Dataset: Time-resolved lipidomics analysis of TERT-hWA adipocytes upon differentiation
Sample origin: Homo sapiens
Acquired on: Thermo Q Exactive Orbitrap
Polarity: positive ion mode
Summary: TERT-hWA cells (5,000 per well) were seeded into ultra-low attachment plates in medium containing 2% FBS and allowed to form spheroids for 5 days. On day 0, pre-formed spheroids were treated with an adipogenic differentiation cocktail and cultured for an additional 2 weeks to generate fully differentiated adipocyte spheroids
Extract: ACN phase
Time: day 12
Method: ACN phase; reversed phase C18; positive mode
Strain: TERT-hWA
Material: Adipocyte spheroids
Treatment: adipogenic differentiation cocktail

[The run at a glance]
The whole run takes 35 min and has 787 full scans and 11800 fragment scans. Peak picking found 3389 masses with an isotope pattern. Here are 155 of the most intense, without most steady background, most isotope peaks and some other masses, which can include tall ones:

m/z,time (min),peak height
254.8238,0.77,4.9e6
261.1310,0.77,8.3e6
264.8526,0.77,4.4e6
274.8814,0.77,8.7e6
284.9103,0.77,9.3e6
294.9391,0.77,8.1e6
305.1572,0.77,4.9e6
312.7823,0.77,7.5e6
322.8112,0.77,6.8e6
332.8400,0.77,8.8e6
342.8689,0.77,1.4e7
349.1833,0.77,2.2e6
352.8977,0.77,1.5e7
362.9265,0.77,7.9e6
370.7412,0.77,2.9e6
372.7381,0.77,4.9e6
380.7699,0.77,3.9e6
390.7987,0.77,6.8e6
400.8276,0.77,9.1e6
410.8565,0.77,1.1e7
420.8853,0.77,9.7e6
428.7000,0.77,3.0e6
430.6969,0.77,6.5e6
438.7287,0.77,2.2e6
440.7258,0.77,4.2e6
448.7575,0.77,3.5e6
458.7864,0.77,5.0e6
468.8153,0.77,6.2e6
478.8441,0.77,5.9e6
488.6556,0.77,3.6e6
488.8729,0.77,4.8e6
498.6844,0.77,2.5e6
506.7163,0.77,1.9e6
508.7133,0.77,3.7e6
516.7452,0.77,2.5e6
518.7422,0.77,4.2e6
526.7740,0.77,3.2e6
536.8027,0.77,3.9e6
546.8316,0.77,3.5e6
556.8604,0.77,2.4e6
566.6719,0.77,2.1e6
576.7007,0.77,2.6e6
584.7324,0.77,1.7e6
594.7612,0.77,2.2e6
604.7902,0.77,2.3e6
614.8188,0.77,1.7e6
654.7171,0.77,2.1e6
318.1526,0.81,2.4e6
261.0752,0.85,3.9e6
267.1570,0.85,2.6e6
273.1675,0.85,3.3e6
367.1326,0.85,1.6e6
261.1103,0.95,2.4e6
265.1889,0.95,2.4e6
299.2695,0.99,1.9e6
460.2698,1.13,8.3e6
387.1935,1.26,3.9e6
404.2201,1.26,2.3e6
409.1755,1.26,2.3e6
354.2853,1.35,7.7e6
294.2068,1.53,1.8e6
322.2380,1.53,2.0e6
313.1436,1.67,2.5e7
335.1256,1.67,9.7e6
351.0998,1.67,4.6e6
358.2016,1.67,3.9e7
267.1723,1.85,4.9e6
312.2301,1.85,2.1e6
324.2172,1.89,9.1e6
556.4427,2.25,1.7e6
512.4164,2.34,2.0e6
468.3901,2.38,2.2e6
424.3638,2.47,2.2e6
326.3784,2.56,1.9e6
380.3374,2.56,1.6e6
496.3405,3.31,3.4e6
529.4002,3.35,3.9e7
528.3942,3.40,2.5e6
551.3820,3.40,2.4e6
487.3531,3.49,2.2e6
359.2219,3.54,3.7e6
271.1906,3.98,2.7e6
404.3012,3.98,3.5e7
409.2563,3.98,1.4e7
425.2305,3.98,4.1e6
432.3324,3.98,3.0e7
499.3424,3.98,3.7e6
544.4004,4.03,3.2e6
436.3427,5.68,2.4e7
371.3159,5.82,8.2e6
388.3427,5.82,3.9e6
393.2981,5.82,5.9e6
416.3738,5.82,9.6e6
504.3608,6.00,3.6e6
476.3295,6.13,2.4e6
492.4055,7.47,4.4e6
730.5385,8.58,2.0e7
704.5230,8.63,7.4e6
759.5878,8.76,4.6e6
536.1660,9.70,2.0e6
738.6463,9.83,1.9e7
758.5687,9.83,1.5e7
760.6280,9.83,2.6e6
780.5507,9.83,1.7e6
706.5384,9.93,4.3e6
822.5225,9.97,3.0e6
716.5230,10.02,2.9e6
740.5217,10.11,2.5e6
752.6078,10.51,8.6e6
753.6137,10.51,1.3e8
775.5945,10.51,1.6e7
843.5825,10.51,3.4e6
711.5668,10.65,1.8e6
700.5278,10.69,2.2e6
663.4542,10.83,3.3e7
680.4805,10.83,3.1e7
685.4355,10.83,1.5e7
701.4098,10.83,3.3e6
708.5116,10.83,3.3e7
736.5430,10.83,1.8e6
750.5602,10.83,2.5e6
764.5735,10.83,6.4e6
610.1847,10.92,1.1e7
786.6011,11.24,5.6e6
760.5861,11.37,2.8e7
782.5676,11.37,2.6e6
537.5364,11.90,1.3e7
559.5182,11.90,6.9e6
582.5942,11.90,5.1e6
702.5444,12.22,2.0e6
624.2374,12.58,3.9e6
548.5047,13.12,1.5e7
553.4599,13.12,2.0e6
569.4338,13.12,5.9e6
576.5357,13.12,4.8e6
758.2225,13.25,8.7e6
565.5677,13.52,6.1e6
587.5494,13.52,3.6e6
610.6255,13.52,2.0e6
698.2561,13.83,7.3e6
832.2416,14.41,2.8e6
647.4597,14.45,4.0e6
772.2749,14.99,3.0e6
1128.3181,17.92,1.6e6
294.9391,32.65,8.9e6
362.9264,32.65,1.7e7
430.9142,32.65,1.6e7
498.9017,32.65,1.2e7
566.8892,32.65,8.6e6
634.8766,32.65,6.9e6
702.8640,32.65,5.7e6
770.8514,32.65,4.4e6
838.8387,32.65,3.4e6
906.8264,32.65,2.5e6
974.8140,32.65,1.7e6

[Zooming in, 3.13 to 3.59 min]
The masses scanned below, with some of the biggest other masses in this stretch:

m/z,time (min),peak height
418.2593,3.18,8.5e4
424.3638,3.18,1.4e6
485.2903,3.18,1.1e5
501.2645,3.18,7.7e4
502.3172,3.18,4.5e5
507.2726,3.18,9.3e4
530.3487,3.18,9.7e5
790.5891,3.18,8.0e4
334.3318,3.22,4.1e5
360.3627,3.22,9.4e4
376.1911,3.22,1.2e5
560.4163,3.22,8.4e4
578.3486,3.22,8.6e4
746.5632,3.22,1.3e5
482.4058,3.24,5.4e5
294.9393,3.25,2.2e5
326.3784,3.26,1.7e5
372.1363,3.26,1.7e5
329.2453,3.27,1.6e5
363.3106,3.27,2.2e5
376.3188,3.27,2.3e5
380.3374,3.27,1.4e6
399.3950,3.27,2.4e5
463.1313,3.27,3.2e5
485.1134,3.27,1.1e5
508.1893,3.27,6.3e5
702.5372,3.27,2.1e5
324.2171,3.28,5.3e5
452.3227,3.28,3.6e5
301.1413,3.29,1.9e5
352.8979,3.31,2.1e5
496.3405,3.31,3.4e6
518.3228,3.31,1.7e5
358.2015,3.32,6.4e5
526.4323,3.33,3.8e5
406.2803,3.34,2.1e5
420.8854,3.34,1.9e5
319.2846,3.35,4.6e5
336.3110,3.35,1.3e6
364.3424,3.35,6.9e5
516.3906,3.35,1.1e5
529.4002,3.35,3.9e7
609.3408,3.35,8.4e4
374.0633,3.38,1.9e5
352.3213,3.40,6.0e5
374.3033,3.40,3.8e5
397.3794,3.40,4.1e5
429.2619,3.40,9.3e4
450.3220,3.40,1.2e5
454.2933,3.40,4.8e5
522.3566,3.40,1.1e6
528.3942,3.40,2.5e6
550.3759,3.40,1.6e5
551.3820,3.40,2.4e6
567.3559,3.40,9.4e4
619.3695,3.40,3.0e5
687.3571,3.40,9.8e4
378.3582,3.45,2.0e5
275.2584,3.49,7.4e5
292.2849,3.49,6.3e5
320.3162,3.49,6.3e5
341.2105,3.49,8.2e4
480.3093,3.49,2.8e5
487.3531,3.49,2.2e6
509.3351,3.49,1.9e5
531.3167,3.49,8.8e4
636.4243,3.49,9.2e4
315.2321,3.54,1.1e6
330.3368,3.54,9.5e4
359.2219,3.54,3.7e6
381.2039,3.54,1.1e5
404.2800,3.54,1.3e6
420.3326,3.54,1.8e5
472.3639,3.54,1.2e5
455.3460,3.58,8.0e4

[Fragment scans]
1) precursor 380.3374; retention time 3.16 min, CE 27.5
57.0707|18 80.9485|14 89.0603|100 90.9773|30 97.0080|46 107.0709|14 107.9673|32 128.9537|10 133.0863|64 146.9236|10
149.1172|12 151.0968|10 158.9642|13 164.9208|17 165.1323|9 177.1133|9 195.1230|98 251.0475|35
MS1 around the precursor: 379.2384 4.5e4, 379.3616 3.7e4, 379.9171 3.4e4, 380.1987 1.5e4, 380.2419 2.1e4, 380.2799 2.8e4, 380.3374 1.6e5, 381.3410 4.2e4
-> Tentatively 3,6,9,12-Tetraoxatetracosan-1-ol, CCCCCCCCCCCCOCCOCCOCCOCCO or a related isomer (C20H42O5, [M+NH4]+). Confidence 0.59. Class: Organooxygen compounds.
Peak assignments:
  195.1230: C8H19O5+
  151.0968: C6H15O4+
  149.1172: C7H17O3+
  107.0709: C4H11O3+
  57.0707: C4H9+

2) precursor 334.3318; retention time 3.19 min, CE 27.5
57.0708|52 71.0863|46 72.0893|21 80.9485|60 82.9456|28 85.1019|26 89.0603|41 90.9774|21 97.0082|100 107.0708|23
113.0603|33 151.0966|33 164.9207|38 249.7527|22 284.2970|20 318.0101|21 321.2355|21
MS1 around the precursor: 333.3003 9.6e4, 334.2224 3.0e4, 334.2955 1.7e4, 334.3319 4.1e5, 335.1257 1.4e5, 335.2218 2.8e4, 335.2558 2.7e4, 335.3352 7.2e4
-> By mass alone: 113.0603 C6H9O2+, 107.0708 C4H11O3+, 89.0603 C4H9O2+. Often a marker: 89.0603 (polyethylene glycol unit); isomers are possible. No formula scored well. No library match.

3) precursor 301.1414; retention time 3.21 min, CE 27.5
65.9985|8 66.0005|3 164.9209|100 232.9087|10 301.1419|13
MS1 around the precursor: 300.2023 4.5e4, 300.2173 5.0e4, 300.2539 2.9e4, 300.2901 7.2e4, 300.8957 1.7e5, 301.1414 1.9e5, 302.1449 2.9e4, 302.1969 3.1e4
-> Composition C16H22NaO4+; not identified further. Another ion of the same compound would help confirm this. Much of the strong signal is not assigned to this ion. The spectrum may be mixed.

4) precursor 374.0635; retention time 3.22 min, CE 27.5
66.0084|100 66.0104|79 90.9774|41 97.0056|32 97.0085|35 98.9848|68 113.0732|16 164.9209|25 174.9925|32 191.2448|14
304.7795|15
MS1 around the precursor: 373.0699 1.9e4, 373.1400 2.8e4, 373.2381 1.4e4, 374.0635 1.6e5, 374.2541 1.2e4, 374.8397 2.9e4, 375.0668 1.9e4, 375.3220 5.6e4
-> Likely inorganic or metal-containing ion. A better scan would help confirm this. Confidence 0.78.

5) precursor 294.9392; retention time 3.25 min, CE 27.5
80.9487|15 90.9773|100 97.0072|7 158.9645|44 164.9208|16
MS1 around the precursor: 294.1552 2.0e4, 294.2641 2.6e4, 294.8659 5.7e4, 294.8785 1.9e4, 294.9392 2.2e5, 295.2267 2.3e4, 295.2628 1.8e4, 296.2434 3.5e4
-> Likely salt cluster ion. Confidence 0.80.

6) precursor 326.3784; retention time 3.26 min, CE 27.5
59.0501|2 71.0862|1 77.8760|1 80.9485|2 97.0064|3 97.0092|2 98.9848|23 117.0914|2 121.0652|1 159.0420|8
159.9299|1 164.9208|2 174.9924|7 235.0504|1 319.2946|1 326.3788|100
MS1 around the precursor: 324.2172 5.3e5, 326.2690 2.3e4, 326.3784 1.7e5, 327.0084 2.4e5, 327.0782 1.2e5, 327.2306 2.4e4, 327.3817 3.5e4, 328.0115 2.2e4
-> Tentative composition C22H48N+. The call may need more than this one scan.

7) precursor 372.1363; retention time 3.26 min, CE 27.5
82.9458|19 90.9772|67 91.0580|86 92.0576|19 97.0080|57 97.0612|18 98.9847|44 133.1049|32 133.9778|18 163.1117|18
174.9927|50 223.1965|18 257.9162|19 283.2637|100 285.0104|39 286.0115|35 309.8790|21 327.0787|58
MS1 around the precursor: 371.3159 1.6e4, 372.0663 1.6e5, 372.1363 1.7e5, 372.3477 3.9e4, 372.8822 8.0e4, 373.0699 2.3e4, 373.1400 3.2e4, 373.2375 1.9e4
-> Neutral losses: C2H7N to 327.0787. By mass alone: 163.1117 C11H15O+. No formula scored well. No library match. The spectrum may be mixed.

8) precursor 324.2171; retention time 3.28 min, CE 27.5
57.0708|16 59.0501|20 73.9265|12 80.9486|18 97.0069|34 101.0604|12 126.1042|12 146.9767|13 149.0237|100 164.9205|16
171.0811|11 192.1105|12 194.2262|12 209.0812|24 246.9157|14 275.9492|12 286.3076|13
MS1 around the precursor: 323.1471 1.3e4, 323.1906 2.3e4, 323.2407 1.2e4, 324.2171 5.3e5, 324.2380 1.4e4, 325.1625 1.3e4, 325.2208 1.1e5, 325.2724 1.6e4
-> C18H30NO4+; most likely C18H26O4 as [M+NH4]+. No structure assigned. A better scan would help confirm this. Confidence 0.81.
Peak assignments:
  209.0812: C11H13O4+
  171.0811: C12H11O+
  149.0237: C8H5O3+
  101.0604: C5H9O2+
  59.0501: C3H7O+
  57.0708: C4H9+

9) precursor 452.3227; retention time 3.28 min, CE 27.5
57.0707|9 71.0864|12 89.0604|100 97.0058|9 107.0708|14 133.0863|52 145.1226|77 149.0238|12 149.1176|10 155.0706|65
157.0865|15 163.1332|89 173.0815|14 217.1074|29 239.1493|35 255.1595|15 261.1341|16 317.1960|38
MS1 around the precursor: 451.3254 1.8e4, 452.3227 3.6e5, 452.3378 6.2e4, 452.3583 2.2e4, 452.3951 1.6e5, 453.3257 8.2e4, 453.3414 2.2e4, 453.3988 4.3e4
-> Likely Bis[2-(2-butoxyethoxy)ethyl] hexandioate, CCCCOCCOCCOC(=O)CCCCC(=O)OCCOCCOCCCC (C22H42O8, [M+NH4]+). Confidence 0.71.
Ranked candidates for C22H42O8 [M+NH4]+:
  Bis[2-(2-butoxyethoxy)ethyl] hexandioate, CCCCOCCOCCOC(=O)CCCCC(=O)OCCOCCOCCCC 0.71
  not listed 0.29
Peak assignments:
  239.1493: C10H23O6+
  217.1074: C10H17O5+
  173.0815: C8H13O4+
  163.1332: C8H19O3+
  157.0865: C8H13O3+
  155.0706: C8H11O3+
  149.1176: C7H17O3+
  149.0238: C8H5O3+
  145.1226: C8H17O2+
  133.0863: C6H13O3+
  107.0708: C4H11O3+
  89.0604: C4H9O2+
  71.0864: C5H11+
  57.0707: C4H9+

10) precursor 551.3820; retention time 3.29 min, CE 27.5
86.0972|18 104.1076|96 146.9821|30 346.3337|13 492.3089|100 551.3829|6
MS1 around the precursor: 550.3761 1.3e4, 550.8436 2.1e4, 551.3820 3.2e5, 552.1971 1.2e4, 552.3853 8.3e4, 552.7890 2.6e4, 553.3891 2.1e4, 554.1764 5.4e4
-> Neutral losses: C3H9N to 492.3089. By mass alone: 104.1076 C5H14NO+. Often a marker: 104.1076 (choline); isomers are possible. No formula scored well. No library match.

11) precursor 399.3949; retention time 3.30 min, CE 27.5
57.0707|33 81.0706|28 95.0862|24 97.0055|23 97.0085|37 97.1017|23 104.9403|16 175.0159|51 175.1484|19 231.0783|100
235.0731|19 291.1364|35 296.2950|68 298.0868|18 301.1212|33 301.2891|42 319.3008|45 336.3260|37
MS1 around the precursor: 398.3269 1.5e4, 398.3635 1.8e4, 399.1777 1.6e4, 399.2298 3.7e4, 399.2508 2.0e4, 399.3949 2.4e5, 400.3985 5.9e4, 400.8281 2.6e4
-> By mass alone: 97.1017 C7H13+, 95.0862 C7H11+, 81.0706 C6H9+. No formula scored well. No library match.

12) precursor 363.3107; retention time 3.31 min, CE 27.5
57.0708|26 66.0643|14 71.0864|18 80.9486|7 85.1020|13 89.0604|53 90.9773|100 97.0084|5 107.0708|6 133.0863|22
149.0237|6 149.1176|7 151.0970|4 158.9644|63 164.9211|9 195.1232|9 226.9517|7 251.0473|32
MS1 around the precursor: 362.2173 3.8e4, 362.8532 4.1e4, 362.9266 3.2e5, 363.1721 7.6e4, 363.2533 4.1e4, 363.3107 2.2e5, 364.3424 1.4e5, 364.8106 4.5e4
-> Elutes with scan 1, and the two masses fit one molecule, C20H42O5, as [M+NH4]+ there and [M+H]+ here. That would make the ion C20H43O5+.

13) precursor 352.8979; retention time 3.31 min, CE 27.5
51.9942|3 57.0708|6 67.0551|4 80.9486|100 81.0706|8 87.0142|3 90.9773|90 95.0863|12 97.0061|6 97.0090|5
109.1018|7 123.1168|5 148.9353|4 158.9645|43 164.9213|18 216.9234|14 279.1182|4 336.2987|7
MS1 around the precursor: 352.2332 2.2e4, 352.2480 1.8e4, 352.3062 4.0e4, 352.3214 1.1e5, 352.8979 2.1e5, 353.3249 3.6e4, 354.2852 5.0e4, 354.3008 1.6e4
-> Likely inorganic or metal-containing ion. Confidence 0.80.

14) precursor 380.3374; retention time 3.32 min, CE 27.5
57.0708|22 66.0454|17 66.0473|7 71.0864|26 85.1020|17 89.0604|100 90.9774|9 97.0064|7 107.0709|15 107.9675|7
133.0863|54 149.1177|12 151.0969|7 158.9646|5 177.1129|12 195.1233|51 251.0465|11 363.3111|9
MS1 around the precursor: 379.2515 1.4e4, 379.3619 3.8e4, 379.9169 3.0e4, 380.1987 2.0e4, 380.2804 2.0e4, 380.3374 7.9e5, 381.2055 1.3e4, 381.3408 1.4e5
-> Likely 3,6,9,12-Tetraoxatetracosan-1-ol, CCCCCCCCCCCCOCCOCCOCCOCCO or a close isomer (C20H42O5, [M+NH4]+). Confidence 0.78. Class: Organooxygen compounds.
Peak assignments:
  363.3111: C20H43O5+
  195.1233: C8H19O5+
  151.0969: C6H15O4+
  149.1177: C7H17O3+
  107.0709: C4H11O3+
  85.1020: C6H13+
  71.0864: C5H11+
  57.0708: C4H9+

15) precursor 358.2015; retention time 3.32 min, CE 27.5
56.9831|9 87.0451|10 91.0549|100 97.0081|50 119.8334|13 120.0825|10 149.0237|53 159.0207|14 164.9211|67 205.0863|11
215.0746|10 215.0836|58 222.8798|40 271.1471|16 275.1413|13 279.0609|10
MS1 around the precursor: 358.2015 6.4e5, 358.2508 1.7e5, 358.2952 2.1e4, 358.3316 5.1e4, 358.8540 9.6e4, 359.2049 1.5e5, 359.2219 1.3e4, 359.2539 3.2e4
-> Tentative composition C21H28NO4+. The call may need more than this one scan. Much of the strong signal is not assigned to this ion.

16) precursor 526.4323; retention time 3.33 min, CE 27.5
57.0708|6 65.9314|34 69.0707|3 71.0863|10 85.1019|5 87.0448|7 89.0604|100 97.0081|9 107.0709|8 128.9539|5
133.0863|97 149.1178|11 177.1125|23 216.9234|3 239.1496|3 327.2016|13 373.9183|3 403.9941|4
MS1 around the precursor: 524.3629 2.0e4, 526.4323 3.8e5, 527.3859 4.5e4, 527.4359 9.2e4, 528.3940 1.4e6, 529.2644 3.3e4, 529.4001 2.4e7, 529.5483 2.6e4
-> C27H60NO8+; most likely C27H56O8 as [M+NH4]+. No structure assigned. Confidence 0.89. Class: Organooxygen compounds.
Ranked candidates for C27H56O8 [M+NH4]+:
  CCCCCCCCCCCCCOCCOCCOCCOCCOCCOCCOCCO 0.27
  CC(C)CCCCCCCCCCOCCOCCOCCOCCOCCOCCOCCO 0.07
  CCCCCCCCCCCC(C)OCCOCCOCCOCCOCCOCCOCCO (in silico) 0.04
  not listed 0.62
Peak assignments:
  327.2016: C14H31O8+
  149.1178: C7H17O3+
  107.0709: C4H11O3+
  87.0448: C4H7O2+
  85.1019: C6H13+
  71.0863: C5H11+
  57.0708: C4H9+

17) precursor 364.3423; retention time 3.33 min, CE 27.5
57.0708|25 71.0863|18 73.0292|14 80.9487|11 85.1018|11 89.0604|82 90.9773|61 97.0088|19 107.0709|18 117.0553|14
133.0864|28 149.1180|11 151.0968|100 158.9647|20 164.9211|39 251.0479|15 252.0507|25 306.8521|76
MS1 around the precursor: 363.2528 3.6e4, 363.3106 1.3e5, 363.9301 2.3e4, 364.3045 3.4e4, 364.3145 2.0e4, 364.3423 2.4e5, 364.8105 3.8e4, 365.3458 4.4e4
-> Tentatively 2-[2-(2-tetradecoxyethoxy)ethoxy]ethanol, CCCCCCCCCCCCCCOCCOCCOCCO or a related isomer (C20H42O4, [M+NH4]+). Confidence 0.60.
Peak assignments:
  151.0968: C6H15O4+
  149.1180: C7H17O3+
  117.0553: C5H9O3+
  107.0709: C4H11O3+
  85.1018: C6H13+
  73.0292: C3H5O2+
  71.0863: C5H11+
  57.0708: C4H9+

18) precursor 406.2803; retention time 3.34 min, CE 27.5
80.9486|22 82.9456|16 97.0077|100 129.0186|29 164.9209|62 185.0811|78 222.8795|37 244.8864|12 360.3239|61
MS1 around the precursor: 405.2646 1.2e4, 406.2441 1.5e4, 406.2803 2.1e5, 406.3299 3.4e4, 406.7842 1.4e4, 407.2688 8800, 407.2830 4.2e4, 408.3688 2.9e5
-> Tentative composition C20H40NO7+. The call may need more than this one scan. Much of the strong signal is not assigned to this ion.

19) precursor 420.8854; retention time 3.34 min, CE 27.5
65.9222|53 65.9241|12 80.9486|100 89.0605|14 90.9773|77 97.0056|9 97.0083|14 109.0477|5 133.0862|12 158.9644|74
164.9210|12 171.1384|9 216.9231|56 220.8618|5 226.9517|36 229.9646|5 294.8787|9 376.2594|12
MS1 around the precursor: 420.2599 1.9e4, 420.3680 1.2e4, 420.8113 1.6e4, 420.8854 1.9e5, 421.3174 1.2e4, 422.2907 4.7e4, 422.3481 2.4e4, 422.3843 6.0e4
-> Likely inorganic or metal-containing ion. Confidence 0.80.

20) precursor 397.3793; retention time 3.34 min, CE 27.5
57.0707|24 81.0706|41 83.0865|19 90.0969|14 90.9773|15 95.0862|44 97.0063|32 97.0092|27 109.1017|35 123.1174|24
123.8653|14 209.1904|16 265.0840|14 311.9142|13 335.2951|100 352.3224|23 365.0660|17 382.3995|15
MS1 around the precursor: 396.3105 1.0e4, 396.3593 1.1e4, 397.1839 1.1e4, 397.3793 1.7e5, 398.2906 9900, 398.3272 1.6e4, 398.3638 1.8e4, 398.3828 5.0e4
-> Neutral losses: C2H7N to 352.3224. By mass alone: 123.1174 C9H15+, 109.1017 C8H13+, 95.0862 C7H11+. No formula scored well. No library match.

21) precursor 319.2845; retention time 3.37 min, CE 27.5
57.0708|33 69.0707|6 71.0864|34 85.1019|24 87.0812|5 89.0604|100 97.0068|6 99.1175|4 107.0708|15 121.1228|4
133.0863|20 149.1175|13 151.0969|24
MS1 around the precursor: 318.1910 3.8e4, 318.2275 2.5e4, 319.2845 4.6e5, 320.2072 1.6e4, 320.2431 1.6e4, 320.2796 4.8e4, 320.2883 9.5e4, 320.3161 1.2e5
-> C18H39O4+; most likely C18H38O4 as [M+H]+. No structure assigned. Confidence 0.97.
Peak assignments:
  151.0969: C6H15O4+
  149.1175: C7H17O3+
  107.0708: C4H11O3+
  87.0812: C5H11O+
  85.1019: C6H13+
  71.0864: C5H11+
  69.0707: C5H9+
  57.0708: C4H9+

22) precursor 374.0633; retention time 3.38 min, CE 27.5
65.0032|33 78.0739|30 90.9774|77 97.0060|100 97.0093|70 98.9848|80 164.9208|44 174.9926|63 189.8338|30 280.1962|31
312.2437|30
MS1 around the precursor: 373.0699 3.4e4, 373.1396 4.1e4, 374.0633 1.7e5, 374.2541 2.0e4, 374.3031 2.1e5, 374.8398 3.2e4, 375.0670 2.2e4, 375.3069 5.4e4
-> Likely inorganic or metal-containing ion. A better scan would help confirm this. Confidence 0.78. The spectrum may be mixed.

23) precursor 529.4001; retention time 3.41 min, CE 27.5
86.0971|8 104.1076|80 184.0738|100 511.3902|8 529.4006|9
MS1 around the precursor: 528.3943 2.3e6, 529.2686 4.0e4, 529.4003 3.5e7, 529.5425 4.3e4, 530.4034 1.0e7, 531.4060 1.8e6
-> Candidate ion formulas, none certain: C32H53N2O4+, score 0.78. Top candidate: [M+H]+ of C32H52N2O4. If C32H53N2O4+: fragments: 511.3902 C32H51N2O3+, 104.1076 C5H14NO+, 86.0971 C5H12N+. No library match.

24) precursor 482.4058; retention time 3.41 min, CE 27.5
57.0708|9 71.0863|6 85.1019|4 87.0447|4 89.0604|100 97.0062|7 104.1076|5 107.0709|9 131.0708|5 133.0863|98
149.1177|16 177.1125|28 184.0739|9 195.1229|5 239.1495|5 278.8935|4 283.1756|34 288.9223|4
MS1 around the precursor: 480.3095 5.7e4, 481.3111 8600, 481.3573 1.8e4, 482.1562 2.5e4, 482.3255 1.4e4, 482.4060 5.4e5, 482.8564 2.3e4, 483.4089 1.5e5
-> C25H56NO7+; most likely C25H52O7 as [M+NH4]+. No structure assigned. Confidence 0.88.
Ranked candidates for C25H52O7 [M+NH4]+:
  CCCCCCCCCCCCCOCCOCCOCCOCCOCCOCCO 0.27
  CCCCCCCCCCCC(C)OCCOCCOCCOCCOCCOCCO (in silico) 0.08
  not listed 0.65
Peak assignments:
  283.1756: C12H27O7+
  239.1495: C10H23O6+
  195.1229: C8H19O5+
  149.1177: C7H17O3+
  131.0708: C6H11O3+
  107.0709: C4H11O3+
  85.1019: C6H13+
  71.0863: C5H11+
  57.0708: C4H9+

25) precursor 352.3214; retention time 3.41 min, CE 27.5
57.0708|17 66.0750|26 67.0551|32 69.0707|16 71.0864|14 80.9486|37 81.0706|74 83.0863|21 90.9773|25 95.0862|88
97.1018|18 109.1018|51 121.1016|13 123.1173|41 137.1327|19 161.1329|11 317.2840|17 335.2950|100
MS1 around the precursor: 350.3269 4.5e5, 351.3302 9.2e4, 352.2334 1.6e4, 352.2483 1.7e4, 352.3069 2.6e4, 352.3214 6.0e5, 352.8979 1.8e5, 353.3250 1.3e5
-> Tentatively the lipid FA 22:3 (C22H38O2, [M+NH4]+). Confidence 0.53.
Peak assignments:
  335.2950: C22H39O2+
  317.2840: C22H37O+
  161.1329: C12H17+
  137.1327: C10H17+
  123.1173: C9H15+
  121.1016: C9H13+
  109.1018: C8H13+
  97.1018: C7H13+
  95.0862: C7H11+
  83.0863: C6H11+
  81.0706: C6H9+
  71.0864: C5H11+
  69.0707: C5H9+
  67.0551: C5H7+
  57.0708: C4H9+

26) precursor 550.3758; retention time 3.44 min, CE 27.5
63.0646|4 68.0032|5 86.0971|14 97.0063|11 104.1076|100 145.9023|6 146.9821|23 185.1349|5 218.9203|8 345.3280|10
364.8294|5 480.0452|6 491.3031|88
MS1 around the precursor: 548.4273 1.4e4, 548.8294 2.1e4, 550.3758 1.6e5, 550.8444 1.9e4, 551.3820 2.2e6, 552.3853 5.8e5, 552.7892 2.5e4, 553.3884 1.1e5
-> Neutral losses: C3H9N to 491.3031. By mass alone: 104.1076 C5H14NO+, 86.0971 C5H12N+. Often a marker: 104.1076 (choline); isomers are possible. No formula scored well. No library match.

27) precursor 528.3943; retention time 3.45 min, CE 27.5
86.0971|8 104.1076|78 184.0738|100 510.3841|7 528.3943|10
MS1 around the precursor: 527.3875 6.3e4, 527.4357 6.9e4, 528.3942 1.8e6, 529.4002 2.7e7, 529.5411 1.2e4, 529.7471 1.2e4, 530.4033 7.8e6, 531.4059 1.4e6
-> By mass alone: 104.1076 C5H14NO+, 86.0971 C5H12N+. Often a marker: 104.1076 (choline); isomers are possible. No formula scored well. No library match.

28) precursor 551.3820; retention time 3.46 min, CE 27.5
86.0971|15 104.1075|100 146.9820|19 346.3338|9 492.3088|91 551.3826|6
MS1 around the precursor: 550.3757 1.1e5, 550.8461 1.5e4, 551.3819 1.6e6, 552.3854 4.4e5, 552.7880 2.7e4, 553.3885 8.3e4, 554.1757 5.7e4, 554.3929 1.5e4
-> Neutral losses: C3H9N to 492.3088. By mass alone: 104.1075 C5H14NO+, 86.0971 C5H12N+. Often a marker: 104.1075 (choline); isomers are possible. No formula scored well. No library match.

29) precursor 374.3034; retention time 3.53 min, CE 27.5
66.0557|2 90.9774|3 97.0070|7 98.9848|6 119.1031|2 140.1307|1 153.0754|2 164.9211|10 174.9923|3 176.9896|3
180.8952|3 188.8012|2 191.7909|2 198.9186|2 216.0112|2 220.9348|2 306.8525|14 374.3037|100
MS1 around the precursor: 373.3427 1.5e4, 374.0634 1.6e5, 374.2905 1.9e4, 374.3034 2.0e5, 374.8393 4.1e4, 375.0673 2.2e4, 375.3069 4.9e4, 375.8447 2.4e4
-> Composition C22H41NNaO2+; not identified further. Another ion of the same compound would help confirm this. The spectrum may be mixed.

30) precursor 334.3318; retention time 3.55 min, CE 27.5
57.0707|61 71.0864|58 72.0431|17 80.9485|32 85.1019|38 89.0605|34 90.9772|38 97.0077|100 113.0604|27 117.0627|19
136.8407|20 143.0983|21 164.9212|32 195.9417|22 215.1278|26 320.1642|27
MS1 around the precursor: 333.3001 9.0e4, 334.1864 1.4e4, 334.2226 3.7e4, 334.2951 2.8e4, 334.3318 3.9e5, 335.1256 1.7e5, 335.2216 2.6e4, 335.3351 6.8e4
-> Tentative composition C19H44NO3+. Much of the strong signal is not assigned to this ion.

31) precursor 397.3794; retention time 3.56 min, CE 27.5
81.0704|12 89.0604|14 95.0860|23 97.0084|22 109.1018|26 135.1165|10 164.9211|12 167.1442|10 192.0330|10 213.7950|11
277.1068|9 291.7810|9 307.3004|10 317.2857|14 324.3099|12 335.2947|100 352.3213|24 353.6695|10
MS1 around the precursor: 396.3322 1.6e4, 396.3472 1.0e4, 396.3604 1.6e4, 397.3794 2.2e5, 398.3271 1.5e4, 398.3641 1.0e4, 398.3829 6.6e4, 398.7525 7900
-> Neutral losses: C2H7N to 352.3213. By mass alone: 109.1018 C8H13+, 95.0860 C7H11+, 89.0604 C4H9O2+, 81.0704 C6H9+. Candidate ion formulas, none certain: C24H49N2O2+, score 0.25. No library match.

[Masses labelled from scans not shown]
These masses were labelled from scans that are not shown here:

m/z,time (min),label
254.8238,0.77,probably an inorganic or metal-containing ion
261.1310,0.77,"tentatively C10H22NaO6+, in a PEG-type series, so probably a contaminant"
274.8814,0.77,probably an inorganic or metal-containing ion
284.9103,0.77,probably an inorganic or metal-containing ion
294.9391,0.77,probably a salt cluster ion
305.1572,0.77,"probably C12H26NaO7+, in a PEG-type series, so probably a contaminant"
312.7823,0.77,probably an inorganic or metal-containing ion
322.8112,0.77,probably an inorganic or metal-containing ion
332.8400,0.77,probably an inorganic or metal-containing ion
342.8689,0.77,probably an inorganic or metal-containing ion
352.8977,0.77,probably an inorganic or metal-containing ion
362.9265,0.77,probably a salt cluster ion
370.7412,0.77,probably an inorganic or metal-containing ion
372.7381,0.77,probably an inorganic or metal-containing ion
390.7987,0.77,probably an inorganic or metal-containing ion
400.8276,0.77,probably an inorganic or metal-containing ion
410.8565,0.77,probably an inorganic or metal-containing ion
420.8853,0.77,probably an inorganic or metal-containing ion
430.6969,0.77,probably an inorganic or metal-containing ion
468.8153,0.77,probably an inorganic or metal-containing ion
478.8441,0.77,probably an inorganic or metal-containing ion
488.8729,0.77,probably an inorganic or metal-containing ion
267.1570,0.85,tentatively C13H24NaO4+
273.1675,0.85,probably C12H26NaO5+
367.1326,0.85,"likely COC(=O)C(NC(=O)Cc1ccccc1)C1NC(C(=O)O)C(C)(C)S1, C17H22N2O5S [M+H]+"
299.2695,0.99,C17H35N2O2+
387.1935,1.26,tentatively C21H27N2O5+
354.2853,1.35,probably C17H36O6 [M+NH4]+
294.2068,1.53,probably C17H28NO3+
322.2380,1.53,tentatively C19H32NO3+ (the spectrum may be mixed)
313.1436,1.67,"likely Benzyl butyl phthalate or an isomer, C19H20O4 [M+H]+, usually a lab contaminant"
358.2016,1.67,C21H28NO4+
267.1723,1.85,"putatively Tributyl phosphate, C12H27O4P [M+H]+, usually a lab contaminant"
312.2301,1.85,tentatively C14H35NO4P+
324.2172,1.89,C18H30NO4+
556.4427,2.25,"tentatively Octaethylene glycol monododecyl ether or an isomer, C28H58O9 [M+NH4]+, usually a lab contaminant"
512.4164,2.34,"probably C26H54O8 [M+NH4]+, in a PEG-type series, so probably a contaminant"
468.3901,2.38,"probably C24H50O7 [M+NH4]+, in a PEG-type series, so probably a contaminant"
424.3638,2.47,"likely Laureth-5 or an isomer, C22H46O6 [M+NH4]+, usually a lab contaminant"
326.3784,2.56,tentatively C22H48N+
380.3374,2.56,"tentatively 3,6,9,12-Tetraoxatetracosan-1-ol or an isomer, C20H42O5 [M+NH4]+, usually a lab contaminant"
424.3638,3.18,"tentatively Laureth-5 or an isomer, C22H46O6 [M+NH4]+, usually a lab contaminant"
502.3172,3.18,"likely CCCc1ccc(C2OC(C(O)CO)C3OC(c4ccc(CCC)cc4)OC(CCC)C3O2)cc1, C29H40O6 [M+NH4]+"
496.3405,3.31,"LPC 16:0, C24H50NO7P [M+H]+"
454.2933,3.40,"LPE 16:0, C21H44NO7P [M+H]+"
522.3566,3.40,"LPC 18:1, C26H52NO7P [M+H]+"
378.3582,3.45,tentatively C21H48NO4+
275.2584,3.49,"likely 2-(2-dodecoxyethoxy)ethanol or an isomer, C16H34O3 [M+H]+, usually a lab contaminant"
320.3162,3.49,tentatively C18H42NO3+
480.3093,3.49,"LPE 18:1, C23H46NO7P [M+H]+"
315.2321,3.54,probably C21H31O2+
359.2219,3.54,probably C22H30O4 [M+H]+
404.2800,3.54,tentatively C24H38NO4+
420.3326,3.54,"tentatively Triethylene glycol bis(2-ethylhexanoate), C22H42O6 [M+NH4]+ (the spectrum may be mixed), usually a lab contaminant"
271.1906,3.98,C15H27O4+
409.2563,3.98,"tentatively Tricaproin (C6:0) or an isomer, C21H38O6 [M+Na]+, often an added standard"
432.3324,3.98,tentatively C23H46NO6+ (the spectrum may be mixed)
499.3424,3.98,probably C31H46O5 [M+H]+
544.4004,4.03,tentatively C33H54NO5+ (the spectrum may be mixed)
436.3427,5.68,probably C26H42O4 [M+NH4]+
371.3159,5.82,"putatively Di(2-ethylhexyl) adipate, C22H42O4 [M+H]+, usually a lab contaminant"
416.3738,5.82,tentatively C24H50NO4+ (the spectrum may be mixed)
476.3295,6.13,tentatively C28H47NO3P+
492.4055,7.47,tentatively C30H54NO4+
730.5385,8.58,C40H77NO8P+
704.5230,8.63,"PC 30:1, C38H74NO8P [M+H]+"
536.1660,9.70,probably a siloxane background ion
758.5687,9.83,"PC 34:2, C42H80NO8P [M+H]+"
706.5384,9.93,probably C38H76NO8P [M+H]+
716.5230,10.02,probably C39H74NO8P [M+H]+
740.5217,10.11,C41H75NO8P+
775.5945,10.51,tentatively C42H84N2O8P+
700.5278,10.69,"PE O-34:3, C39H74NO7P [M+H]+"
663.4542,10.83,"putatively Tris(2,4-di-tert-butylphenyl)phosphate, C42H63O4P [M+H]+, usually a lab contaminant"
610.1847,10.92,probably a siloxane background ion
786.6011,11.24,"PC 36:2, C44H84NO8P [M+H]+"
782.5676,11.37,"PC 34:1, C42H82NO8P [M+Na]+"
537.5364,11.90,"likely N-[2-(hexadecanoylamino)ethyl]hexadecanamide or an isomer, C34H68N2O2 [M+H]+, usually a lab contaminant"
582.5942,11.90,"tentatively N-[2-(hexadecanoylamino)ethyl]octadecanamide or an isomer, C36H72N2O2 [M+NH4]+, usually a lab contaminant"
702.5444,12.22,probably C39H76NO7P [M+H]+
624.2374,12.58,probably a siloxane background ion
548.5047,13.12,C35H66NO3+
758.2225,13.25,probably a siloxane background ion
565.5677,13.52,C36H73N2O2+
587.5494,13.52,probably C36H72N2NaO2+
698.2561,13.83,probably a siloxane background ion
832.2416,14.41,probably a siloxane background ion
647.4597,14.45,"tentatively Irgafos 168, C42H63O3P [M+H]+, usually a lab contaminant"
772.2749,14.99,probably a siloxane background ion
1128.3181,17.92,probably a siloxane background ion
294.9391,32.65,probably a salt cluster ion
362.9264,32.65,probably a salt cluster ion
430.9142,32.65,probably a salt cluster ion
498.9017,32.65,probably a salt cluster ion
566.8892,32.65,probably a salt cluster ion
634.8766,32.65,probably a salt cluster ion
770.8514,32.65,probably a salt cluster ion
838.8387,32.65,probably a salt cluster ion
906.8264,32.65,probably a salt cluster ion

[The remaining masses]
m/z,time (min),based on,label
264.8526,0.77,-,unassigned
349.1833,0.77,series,"probably a PEG-type polymer or detergent, in a series 44.026 Da apart in neutral mass"
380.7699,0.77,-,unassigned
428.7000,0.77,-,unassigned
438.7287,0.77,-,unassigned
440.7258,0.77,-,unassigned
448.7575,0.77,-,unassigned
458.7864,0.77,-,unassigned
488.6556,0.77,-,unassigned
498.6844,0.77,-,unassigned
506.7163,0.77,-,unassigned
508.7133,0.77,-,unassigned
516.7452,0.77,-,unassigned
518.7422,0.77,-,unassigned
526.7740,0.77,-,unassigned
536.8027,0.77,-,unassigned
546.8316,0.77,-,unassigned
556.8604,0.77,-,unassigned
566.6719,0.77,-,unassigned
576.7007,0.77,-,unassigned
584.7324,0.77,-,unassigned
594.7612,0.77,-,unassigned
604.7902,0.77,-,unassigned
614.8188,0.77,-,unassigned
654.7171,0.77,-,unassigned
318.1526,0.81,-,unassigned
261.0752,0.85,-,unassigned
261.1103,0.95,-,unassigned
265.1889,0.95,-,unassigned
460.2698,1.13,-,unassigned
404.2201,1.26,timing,probably [M+NH4]+ of the molecule that gives 387.1935 (tentatively C21H26N2O5)
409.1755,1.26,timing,probably [M+Na]+ of the molecule that gives 387.1935 (tentatively C21H26N2O5)
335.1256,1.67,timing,"probably [M+Na]+ of the molecule that gives 313.1436 (likely Benzyl butyl phthalate or an isomer), usually a lab contaminant"
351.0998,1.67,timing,"probably [M+K]+ of the molecule that gives 313.1436 (likely Benzyl butyl phthalate or an isomer), usually a lab contaminant"
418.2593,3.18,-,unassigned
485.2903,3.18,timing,probably [M+H]+ of the molecule that gives 502.3172 (C29H40O6)
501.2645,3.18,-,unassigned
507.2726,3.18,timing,probably [M+Na]+ of the molecule that gives 502.3172 (C29H40O6)
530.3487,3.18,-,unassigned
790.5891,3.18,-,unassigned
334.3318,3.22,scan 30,tentatively C19H44NO3+ (the spectrum may be mixed)
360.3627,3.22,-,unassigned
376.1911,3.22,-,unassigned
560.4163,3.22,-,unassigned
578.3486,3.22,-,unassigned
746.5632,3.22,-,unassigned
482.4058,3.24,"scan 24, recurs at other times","probably C25H52O7 [M+NH4]+ (perhaps background, or a peak's tail)"
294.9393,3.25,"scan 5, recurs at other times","probably a salt cluster ion (perhaps background, or a peak's tail)"
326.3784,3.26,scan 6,tentatively C22H48N+
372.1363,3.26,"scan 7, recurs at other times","unassigned (perhaps background, or a peak's tail)"
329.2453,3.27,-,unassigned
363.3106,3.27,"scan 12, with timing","probably [M+H]+ of the molecule that gives 380.3374 (likely 3,6,9,12-Tetraoxatetracosan-1-ol or an isomer), usually a lab contaminant"
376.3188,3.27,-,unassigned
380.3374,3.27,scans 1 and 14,"likely 3,6,9,12-Tetraoxatetracosan-1-ol or an isomer, C20H42O5 [M+NH4]+, usually a lab contaminant"
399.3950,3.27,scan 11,unassigned
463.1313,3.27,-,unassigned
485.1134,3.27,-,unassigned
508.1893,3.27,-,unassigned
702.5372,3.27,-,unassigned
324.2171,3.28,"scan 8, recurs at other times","probably C18H26O4 [M+NH4]+ (perhaps background, or a peak's tail)"
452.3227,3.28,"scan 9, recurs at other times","likely Bis[2-(2-butoxyethoxy)ethyl] hexandioate, C22H42O8 [M+NH4]+, usually a lab contaminant (perhaps background, or a peak's tail)"
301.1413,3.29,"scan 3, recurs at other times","probably C16H22NaO4+ (the spectrum may be mixed) (perhaps background, or a peak's tail)"
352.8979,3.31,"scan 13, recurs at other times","probably an inorganic or metal-containing ion (perhaps background, or a peak's tail)"
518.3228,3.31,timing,probably [M+Na]+ of the molecule that gives 496.3405 (LPC 16:0)
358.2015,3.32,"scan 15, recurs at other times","tentatively C21H28NO4+ (the spectrum may be mixed) (perhaps background, or a peak's tail)"
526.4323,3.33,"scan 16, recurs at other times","probably C27H56O8 [M+NH4]+ (perhaps background, or a peak's tail)"
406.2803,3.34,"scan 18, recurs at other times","tentatively C20H40NO7+ (the spectrum may be mixed) (perhaps background, or a peak's tail)"
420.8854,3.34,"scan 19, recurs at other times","probably an inorganic or metal-containing ion (perhaps background, or a peak's tail)"
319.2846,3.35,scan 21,probably C18H38O4 [M+H]+
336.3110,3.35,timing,probably [M+NH4]+ of the molecule that gives 319.2846 (C18H38O4)
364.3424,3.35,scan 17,"tentatively 2-[2-(2-tetradecoxyethoxy)ethoxy]ethanol or an isomer, C20H42O4 [M+NH4]+, usually a lab contaminant"
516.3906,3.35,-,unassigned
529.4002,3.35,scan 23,unassigned
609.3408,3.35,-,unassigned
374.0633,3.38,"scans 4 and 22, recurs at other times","probably an inorganic or metal-containing ion (perhaps background, or a peak's tail)"
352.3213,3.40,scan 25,"tentatively FA 22:3, C22H38O2 [M+NH4]+"
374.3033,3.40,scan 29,probably C22H41NNaO2+ (the spectrum may be mixed)
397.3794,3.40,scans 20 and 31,unassigned
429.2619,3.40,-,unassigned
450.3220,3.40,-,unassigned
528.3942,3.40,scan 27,unassigned
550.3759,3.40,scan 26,unassigned
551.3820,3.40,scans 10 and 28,unassigned
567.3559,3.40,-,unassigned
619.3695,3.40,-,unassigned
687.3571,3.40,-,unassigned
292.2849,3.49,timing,"probably [M+NH4]+ of the molecule that gives 275.2584 (likely 2-(2-dodecoxyethoxy)ethanol or an isomer), usually a lab contaminant"
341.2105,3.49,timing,probably [M+H-H2O]+ of the molecule that gives 359.2219 (C22H30O4)
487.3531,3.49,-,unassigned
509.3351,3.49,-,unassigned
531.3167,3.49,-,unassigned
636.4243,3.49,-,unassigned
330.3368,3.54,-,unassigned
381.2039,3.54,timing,probably [M+Na]+ of the molecule that gives 359.2219 (C22H30O4)
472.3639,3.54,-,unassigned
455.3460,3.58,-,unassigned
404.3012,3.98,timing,"probably [M+NH4]+ of the molecule that gives 409.2563 (tentatively Tricaproin (C6:0) or an isomer), often an added standard"
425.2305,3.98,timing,"probably [M+K]+ of the molecule that gives 409.2563 (tentatively Tricaproin (C6:0) or an isomer), often an added standard"
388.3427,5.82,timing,"probably [M+NH4]+ of the molecule that gives 371.3159 (putatively Di(2-ethylhexyl) adipate), usually a lab contaminant"
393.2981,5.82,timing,"probably [M+Na]+ of the molecule that gives 371.3159 (putatively Di(2-ethylhexyl) adipate), usually a lab contaminant"
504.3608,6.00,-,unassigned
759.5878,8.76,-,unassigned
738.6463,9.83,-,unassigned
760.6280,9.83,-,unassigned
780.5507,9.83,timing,probably [M+Na]+ of the molecule that gives 758.5687 (PC 34:2)
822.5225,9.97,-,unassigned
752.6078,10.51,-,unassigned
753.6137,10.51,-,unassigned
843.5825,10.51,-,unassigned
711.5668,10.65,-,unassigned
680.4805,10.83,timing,"probably [M+NH4]+ of the molecule that gives 663.4542 (putatively Tris(2,4-di-tert-butylphenyl)phosphate), usually a lab contaminant"
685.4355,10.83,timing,"probably [M+Na]+ of the molecule that gives 663.4542 (putatively Tris(2,4-di-tert-butylphenyl)phosphate), usually a lab contaminant"
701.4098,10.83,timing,"probably [M+K]+ of the molecule that gives 663.4542 (putatively Tris(2,4-di-tert-butylphenyl)phosphate), usually a lab contaminant"
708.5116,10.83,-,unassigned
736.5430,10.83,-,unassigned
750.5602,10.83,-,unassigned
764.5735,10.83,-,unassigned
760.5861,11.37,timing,probably [M+H]+ of the molecule that gives 782.5676 (PC 34:1)
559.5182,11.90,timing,"probably [M+Na]+ of the molecule that gives 537.5364 (likely N-[2-(hexadecanoylamino)ethyl]hexadecanamide or an isomer), usually a lab contaminant"
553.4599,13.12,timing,probably [M+Na]+ of the molecule that gives 548.5047 (C35H62O3)
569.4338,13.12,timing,probably [M+K]+ of the molecule that gives 548.5047 (C35H62O3)
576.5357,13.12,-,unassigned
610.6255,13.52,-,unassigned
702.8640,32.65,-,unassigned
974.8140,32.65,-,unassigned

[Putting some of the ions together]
- At 1.26 min, 3 masses probably come from one molecule, C21H26N2O5: 387.1935 [M+H]+, 409.1755 [M+Na]+ and 404.2201 [M+NH4]+.
- At 1.67 min, 3 masses probably come from one molecule, likely Benzyl butyl phthalate or an isomer (C19H20O4), usually a lab contaminant: 313.1436 [M+H]+, 335.1256 [M+Na]+ and 351.0998 [M+K]+.
- At 3.18 min, 3 masses probably come from one molecule, likely CCCc1ccc(C2OC(C(O)CO)C3OC(c4ccc(CCC)cc4)OC(CCC)C3O2)cc1 (C29H40O6): 502.3172 [M+NH4]+, 485.2903 [M+H]+ and 507.2726 [M+Na]+.
- At 3.27 min, 2 masses probably come from one molecule, likely 3,6,9,12-Tetraoxatetracosan-1-ol or an isomer (C20H42O5), usually a lab contaminant: 380.3374 [M+NH4]+ and 363.3106 [M+H]+.
- At 3.31 min, 2 masses probably come from one molecule, LPC 16:0 (C24H50NO7P): 496.3405 [M+H]+ and 518.3228 [M+Na]+.
- At 3.35 min, 2 masses probably come from one molecule, C18H38O4: 319.2846 [M+H]+ and 336.3110 [M+NH4]+.
- At 3.49 min, 2 masses probably come from one molecule, likely 2-(2-dodecoxyethoxy)ethanol or an isomer (C16H34O3), usually a lab contaminant: 275.2584 [M+H]+ and 292.2849 [M+NH4]+.
- At 3.54 min, 3 masses probably come from one molecule, C22H30O4: 359.2219 [M+H]+, 381.2039 [M+Na]+ and 341.2105 [M+H-H2O]+.
- At 3.98 min, 3 masses probably come from one molecule, tentatively Tricaproin (C6:0) or an isomer (C21H38O6), often an added standard: 409.2563 [M+Na]+, 404.3012 [M+NH4]+ and 425.2305 [M+K]+.
- At 5.82 min, 3 masses probably come from one molecule, putatively Di(2-ethylhexyl) adipate (C22H42O4), usually a lab contaminant: 371.3159 [M+H]+, 393.2981 [M+Na]+ and 388.3427 [M+NH4]+.
- At 9.83 min, 2 masses probably come from one molecule, PC 34:2 (C42H80NO8P): 758.5687 [M+H]+ and 780.5507 [M+Na]+.
- At 10.83 min, 4 masses probably come from one molecule, putatively Tris(2,4-di-tert-butylphenyl)phosphate (C42H63O4P), usually a lab contaminant: 663.4542 [M+H]+, 685.4355 [M+Na]+, 680.4805 [M+NH4]+ and 701.4098 [M+K]+.
- At 11.37 min, 2 masses probably come from one molecule, PC 34:1 (C42H82NO8P): 782.5676 [M+Na]+ and 760.5861 [M+H]+.
- At 11.90 min, 2 masses probably come from one molecule, likely N-[2-(hexadecanoylamino)ethyl]hexadecanamide or an isomer (C34H68N2O2), usually a lab contaminant: 537.5364 [M+H]+ and 559.5182 [M+Na]+.
- At 13.12 min, 3 masses probably come from one molecule, C35H62O3: 548.5047 [M+NH4]+, 553.4599 [M+Na]+ and 569.4338 [M+K]+.